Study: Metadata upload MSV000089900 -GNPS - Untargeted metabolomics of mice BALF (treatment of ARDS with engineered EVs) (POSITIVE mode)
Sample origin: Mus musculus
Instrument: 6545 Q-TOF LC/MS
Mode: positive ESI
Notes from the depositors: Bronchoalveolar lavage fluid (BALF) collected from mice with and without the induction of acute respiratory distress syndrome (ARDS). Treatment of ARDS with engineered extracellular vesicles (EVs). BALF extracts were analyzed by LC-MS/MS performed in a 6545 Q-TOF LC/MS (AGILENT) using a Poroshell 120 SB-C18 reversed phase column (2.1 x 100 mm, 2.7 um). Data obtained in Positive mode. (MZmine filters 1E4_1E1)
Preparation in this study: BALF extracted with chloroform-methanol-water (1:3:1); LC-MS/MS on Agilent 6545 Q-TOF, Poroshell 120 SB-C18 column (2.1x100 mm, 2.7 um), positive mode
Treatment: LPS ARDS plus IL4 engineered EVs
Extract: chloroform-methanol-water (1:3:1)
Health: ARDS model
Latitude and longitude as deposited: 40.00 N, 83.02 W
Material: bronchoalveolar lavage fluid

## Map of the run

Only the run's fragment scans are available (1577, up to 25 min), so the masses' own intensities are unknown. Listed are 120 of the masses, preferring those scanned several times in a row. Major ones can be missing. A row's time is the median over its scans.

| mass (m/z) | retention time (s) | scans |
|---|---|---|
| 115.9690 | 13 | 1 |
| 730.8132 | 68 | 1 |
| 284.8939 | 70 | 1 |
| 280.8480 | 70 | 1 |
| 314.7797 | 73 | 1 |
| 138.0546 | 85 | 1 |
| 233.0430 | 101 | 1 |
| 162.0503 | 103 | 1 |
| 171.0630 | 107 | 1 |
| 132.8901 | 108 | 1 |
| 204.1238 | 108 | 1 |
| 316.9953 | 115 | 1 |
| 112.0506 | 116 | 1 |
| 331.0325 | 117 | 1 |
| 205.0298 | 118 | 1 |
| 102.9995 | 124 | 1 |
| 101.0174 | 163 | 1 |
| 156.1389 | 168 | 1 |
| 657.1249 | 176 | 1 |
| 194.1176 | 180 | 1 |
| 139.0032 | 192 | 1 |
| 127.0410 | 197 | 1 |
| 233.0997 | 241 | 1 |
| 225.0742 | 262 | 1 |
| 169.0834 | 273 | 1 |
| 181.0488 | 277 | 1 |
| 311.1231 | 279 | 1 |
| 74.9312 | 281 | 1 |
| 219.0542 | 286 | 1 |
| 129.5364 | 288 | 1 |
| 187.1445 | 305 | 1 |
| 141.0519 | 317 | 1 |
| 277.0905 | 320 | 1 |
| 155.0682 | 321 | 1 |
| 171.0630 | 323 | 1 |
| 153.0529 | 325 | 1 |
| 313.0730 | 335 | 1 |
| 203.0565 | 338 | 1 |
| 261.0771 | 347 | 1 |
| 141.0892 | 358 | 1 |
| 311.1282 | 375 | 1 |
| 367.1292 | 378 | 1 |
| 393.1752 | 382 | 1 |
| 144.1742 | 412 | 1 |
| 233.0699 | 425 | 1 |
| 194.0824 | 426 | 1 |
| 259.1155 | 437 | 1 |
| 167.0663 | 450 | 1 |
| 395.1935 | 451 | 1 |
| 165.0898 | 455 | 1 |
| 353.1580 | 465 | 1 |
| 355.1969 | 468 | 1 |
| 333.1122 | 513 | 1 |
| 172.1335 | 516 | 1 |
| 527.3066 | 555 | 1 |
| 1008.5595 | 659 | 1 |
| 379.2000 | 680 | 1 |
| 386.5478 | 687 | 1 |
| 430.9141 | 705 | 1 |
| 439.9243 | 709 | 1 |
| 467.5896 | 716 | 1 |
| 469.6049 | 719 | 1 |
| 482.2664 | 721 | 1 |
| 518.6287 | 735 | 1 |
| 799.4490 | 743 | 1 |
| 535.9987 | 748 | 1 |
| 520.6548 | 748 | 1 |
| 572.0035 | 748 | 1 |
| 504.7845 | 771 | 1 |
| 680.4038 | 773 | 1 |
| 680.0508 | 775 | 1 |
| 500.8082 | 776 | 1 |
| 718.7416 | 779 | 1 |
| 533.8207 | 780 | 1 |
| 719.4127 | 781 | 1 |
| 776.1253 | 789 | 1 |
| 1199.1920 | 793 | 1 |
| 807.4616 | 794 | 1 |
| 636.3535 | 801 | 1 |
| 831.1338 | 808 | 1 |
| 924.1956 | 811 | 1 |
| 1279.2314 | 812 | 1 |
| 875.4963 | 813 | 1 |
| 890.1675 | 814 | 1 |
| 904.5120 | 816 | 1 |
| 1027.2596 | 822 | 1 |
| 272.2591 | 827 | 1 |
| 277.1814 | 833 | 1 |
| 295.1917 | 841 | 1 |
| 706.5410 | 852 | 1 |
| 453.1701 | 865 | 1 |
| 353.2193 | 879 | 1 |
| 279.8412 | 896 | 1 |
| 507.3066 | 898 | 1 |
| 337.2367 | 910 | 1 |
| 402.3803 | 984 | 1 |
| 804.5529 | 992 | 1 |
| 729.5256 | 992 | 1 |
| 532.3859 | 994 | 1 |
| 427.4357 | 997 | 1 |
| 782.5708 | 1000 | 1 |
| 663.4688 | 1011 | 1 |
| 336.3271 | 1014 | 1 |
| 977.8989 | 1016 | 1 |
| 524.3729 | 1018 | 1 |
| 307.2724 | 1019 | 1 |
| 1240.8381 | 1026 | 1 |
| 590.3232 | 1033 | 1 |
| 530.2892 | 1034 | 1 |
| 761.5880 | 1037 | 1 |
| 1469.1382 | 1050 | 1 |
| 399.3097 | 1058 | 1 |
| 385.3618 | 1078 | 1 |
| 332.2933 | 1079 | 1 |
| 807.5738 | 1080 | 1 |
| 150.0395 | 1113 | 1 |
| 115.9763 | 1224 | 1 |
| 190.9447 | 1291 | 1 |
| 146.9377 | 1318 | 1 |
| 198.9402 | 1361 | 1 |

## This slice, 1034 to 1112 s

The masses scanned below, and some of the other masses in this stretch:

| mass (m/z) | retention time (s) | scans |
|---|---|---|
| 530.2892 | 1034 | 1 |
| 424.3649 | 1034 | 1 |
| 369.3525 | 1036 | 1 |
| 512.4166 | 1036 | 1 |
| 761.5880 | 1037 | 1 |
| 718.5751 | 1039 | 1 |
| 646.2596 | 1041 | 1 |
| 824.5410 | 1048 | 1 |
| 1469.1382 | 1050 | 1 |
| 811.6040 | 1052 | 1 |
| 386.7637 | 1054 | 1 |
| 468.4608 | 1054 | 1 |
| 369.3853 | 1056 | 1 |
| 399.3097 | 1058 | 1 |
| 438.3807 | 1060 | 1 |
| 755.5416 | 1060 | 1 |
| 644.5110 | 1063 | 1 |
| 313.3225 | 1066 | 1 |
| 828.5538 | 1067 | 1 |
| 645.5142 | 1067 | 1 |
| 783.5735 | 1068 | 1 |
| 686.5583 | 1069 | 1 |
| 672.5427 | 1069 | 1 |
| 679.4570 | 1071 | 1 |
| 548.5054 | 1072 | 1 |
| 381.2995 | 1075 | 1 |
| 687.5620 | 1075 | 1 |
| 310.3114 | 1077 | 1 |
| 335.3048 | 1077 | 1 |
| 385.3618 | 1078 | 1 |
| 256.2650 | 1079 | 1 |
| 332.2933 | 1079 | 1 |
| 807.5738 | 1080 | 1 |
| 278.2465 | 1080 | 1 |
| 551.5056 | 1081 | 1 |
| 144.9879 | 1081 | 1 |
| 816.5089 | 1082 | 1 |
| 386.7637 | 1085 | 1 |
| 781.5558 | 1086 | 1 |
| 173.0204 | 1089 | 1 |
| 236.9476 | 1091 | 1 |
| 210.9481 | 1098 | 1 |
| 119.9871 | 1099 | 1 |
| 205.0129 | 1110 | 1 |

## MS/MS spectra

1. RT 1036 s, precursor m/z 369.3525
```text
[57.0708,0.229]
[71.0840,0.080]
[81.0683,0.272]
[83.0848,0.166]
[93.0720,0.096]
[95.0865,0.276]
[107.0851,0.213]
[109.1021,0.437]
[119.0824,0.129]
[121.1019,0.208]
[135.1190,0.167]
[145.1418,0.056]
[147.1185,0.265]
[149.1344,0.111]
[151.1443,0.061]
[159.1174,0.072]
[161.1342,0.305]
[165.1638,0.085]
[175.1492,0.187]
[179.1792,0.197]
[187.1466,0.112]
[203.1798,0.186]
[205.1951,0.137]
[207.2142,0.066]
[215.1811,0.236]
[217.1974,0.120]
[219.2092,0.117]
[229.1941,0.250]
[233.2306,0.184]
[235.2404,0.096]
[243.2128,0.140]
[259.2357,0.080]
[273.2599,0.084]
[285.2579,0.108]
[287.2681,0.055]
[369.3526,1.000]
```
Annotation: The ion is C27H45+.
Annotated peaks: m/z 57.0708 C4H9+; m/z 71.0840 C5H11+; m/z 81.0683 C6H9+; m/z 83.0848 C6H11+; m/z 95.0865 C7H11+; m/z 107.0851 C8H11+; m/z 109.1021 C8H13+; m/z 121.1019 C9H13+; m/z 147.1185 C11H15+; m/z 159.1174 C12H15+; m/z 161.1342 C12H17+; m/z 165.1638 C12H21+; m/z 175.1492 C13H19+; m/z 179.1792 C13H23+; m/z 187.1466 C14H19+; m/z 203.1798 C15H23+; m/z 205.1951 C15H25+; m/z 215.1811 C16H23+; m/z 217.1974 C16H25+; m/z 219.2092 C16H27+; m/z 229.1941 C17H25+; m/z 235.2404 C17H31+; m/z 243.2128 C18H27+; m/z 273.2599 C20H33+ (C7H12 lost); m/z 285.2579 C21H33+ (C6H12 lost); m/z 369.3526 C27H45+ (precursor)

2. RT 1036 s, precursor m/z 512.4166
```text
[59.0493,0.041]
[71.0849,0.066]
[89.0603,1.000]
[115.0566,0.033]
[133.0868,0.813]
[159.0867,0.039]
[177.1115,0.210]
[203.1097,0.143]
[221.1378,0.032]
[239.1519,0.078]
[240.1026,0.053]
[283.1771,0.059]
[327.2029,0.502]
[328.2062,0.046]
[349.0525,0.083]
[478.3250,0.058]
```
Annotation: Ion C26H58NO8+, likely [M+NH4]+ of C26H54O8; structure open. Class: Organooxygen compounds.
Annotated peaks: m/z 59.0493 C3H7O+; m/z 71.0849 C5H11+; m/z 89.0603 C4H9O2+; m/z 133.0868 C6H13O3+; m/z 177.1115 C8H17O4+; m/z 283.1771 C12H27O7+; m/z 327.2029 C14H31O8+

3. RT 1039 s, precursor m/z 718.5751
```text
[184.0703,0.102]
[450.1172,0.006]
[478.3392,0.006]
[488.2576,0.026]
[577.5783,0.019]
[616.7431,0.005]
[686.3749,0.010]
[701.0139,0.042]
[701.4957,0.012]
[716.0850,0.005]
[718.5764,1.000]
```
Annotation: Tentative composition C40H81NO7P+.

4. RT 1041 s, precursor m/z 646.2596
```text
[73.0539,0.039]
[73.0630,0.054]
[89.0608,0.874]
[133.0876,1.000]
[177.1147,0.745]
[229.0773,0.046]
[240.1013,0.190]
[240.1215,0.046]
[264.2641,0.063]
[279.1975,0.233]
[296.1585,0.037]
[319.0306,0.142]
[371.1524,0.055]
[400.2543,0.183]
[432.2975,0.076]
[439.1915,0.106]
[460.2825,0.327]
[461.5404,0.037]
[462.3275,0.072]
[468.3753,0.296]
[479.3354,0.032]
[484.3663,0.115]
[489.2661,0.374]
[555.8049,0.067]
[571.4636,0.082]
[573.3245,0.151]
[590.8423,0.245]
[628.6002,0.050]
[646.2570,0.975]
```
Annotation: Tentative composition C25H44NO18+.
Annotated peaks: m/z 73.0630 C4H9O+; m/z 89.0608 C4H9O2+; m/z 133.0876 C6H13O3+; m/z 240.1013 C15H14NO2+; m/z 240.1215 C12H18NO4+; m/z 279.1975 C17H27O3+; m/z 319.0306 C11H11O11+; m/z 371.1524 C14H27O11+; m/z 400.2543 C17H38NO9+; m/z 439.1915 C22H31O9+; m/z 646.2570 C25H44NO18+ (precursor)

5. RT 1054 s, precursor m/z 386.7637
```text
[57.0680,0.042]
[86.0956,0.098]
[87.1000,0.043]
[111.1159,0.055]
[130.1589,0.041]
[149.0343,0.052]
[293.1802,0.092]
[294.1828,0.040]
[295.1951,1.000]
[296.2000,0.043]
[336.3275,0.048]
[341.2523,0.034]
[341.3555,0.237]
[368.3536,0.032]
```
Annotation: Not annotated.

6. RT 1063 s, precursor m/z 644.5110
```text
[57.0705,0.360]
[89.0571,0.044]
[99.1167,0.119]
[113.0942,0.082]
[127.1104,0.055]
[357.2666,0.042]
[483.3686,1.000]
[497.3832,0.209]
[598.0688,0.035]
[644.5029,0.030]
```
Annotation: Ion C36H70NO8+, likely [M+NH4]+ of C36H66O8; structure open.
Structure candidates for C36H66O8 [M+NH4]+, most likely first: 2,3,4-tris(2-ethylhexanoyloxy)butyl 2-ethylhexanoate, CCCCC(CC)C(=O)OCC(OC(=O)C(CC)CCCC)C(COC(=O)C(CC)CCCC)OC(=O)C(CC)CCCC 0.19; CCCCC(CC)C(=O)OCC(COC(=O)C(CC)CCC)(COC(=O)C(CC)CCCC)COC(=O)C(CC)CCCC (in silico) 0.16; none of these 0.65
Annotated peaks: m/z 57.0705 C4H9+; m/z 99.1167 C7H15+; m/z 127.1104 C8H15O+; m/z 357.2666 C20H37O5+; m/z 483.3686 C28H51O6+; m/z 497.3832 C29H53O6+; m/z 644.5029 C36H70NO8+ (precursor)

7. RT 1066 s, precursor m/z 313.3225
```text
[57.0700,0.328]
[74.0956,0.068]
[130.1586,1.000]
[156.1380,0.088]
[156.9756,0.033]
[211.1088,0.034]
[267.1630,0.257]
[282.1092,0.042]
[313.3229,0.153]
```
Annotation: Ion C19H41N2O+, likely [M+H]+ of C19H40N2O; structure open. Class: Organic carbonic acids and derivatives.
Structure candidates for C19H40N2O [M+H]+, most likely first: 1,1-dibutyl-3-decylurea, CCCCCCCCCCNC(=O)N(CCCC)CCCC 0.28; none of these 0.72
Annotated peaks: m/z 57.0700 C4H9+; m/z 74.0956 C4H12N+; m/z 130.1586 C8H20N+; m/z 156.1380 C9H18NO+; m/z 313.3229 C19H41N2O+ (precursor)

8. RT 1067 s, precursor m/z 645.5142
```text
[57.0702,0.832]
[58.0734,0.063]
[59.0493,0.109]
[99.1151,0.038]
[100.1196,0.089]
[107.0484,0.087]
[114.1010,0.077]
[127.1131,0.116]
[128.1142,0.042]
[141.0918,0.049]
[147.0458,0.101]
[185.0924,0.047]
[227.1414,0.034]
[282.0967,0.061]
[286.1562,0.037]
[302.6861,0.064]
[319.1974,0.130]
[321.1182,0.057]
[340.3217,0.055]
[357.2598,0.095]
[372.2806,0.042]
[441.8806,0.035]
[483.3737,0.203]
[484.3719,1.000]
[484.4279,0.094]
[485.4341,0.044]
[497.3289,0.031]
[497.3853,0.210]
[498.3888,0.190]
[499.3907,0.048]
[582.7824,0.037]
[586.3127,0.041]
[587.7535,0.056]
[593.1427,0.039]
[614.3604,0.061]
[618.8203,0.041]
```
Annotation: Ion C36H70NO8+, likely [M+NH4]+ of C36H66O8; structure open. What was isolated is the M+1 isotope of that ion.

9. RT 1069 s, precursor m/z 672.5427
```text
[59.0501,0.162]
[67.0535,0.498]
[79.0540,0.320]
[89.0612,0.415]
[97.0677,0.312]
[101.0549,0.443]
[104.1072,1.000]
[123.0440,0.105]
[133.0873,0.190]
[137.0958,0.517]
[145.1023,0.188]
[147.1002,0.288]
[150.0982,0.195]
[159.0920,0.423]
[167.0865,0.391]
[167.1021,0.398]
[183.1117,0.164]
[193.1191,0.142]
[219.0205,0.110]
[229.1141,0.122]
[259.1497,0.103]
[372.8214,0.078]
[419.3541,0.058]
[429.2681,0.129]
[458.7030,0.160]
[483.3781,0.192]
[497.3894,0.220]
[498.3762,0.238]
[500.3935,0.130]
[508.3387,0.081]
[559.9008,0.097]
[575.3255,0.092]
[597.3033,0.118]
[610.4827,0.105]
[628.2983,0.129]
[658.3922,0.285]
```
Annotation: No annotation.

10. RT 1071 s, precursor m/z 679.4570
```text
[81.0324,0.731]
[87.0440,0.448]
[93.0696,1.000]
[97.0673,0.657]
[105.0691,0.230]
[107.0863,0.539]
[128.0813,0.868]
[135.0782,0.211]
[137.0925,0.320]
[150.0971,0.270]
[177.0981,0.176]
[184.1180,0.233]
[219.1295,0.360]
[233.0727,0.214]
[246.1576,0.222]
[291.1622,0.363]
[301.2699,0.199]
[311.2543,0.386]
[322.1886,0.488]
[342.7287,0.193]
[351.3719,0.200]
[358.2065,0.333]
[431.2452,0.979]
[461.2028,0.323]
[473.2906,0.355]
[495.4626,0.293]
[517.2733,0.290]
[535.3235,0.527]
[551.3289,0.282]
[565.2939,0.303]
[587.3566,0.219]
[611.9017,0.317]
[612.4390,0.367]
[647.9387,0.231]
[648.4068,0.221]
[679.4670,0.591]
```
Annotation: Not annotated.

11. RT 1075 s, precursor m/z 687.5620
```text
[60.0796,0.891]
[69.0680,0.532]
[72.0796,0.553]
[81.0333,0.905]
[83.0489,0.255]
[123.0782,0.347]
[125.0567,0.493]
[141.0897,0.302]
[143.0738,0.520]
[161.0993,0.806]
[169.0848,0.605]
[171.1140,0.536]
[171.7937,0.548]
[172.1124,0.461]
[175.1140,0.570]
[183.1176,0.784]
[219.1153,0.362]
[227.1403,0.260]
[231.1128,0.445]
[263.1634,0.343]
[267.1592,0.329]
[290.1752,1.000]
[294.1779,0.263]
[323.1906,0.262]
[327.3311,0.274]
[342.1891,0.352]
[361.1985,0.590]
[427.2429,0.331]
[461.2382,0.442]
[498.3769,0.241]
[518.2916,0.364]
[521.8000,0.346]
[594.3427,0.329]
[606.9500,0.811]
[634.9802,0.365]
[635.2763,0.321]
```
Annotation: Unknown.

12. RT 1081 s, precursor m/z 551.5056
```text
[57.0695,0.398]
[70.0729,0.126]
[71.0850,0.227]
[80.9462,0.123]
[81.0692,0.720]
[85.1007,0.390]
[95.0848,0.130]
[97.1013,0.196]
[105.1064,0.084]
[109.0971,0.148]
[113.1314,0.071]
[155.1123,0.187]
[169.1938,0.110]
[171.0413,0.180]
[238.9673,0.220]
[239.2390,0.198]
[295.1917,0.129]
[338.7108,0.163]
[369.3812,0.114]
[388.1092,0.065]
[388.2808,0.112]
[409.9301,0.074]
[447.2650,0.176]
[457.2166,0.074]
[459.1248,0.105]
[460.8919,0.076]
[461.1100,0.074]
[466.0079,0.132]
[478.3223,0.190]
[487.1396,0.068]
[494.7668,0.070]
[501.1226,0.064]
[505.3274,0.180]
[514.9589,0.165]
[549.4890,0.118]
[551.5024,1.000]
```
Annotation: Tentative composition C35H67O4+.

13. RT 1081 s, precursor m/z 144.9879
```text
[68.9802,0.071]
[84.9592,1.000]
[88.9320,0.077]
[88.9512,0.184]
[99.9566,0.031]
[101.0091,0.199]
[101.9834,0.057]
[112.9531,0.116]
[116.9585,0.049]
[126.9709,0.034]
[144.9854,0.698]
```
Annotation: Reads as inorganic or metal-containing ion.

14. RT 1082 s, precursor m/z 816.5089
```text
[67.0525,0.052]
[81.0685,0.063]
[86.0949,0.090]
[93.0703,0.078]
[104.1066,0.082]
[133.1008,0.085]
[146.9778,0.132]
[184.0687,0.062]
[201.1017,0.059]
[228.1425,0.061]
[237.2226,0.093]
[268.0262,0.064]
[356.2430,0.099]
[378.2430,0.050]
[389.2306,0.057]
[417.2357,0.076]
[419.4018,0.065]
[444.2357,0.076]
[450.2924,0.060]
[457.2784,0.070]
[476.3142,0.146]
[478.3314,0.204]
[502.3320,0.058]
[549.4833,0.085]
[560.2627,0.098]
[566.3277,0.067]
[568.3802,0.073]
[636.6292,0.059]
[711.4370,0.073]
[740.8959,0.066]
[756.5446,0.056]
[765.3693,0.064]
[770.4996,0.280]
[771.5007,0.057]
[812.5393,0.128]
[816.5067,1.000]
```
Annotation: Losses from the precursor: CH2O2 to 770.4996.

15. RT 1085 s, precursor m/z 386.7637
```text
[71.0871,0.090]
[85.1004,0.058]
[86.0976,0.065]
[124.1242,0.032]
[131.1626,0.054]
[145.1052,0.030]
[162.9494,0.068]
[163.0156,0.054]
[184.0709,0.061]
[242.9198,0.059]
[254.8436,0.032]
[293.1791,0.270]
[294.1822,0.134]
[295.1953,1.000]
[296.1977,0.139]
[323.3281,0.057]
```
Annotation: Unassigned.

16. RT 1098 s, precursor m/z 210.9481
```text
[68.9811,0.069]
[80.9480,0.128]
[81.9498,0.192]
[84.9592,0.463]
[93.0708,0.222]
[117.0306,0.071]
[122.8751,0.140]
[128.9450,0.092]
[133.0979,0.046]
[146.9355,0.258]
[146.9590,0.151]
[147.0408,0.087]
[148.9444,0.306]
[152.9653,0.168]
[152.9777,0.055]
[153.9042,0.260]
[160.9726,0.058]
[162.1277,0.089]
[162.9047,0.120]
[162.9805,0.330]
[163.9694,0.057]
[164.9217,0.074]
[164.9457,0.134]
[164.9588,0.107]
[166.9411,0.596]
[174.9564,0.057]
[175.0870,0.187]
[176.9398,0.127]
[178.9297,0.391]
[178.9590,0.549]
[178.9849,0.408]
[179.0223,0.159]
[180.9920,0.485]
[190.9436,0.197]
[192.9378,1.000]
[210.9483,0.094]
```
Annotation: Losses from the precursor: H2O to 192.9378.

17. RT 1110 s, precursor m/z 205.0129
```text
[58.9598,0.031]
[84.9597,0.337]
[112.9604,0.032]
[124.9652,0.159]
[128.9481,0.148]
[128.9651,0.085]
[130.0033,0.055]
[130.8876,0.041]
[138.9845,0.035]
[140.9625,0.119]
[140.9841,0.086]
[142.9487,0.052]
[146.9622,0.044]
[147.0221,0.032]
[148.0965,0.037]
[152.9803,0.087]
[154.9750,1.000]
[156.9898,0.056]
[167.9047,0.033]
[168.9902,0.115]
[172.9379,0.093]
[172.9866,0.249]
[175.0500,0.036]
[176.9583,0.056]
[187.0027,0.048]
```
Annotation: Reads as inorganic or metal-containing ion.

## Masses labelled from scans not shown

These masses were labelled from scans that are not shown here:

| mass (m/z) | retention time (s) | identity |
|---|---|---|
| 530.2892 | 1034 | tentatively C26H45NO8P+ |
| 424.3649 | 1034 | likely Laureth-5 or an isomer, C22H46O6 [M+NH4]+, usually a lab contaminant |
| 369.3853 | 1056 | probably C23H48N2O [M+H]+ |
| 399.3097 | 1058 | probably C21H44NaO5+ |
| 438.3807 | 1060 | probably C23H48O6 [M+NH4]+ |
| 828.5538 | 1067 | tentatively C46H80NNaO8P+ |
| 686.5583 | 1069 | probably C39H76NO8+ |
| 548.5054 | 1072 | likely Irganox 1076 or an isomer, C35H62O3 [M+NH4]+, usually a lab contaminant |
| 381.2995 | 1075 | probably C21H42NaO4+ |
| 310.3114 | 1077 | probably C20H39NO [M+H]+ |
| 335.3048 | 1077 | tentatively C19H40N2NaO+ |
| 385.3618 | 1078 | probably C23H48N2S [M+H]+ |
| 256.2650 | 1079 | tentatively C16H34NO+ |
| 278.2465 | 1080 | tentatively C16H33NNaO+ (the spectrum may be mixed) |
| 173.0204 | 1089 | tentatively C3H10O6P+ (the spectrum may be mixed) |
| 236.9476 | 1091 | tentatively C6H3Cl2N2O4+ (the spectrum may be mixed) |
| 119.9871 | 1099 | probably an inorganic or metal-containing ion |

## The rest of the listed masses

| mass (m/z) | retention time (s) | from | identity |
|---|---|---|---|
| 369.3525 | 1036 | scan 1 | C27H45+ |
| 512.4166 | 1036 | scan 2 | probably C26H54O8 [M+NH4]+ |
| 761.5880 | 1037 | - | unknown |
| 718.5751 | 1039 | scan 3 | tentatively C40H81NO7P+ |
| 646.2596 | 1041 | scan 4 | tentatively C25H44NO18+ |
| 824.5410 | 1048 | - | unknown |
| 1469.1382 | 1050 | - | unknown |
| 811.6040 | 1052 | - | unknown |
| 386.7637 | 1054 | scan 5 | unknown |
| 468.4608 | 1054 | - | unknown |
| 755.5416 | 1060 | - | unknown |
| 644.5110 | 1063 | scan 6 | probably C36H66O8 [M+NH4]+ |
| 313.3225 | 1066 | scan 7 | probably C19H40N2O [M+H]+ |
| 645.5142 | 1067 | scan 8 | perhaps an isotope peak of C36H70NO8+ |
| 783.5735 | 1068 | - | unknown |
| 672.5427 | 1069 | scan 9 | unknown |
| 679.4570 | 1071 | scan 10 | unknown |
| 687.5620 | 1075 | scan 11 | unknown |
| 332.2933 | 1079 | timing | probably [M+Na]+ of the molecule that gives 310.3114 (C20H39NO) |
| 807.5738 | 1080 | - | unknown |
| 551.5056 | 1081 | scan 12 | tentatively C35H67O4+ |
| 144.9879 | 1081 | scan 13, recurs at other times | probably an inorganic or metal-containing ion (perhaps background, or a peak's tail) |
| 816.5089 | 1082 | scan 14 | unknown |
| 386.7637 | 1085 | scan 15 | unknown |
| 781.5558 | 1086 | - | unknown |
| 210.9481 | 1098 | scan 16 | unknown |
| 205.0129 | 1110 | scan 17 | probably an inorganic or metal-containing ion |

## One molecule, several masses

- At 1077 s, 2 masses probably come from one molecule, C20H39NO: 310.3114 [M+H]+ and 332.2933 [M+Na]+.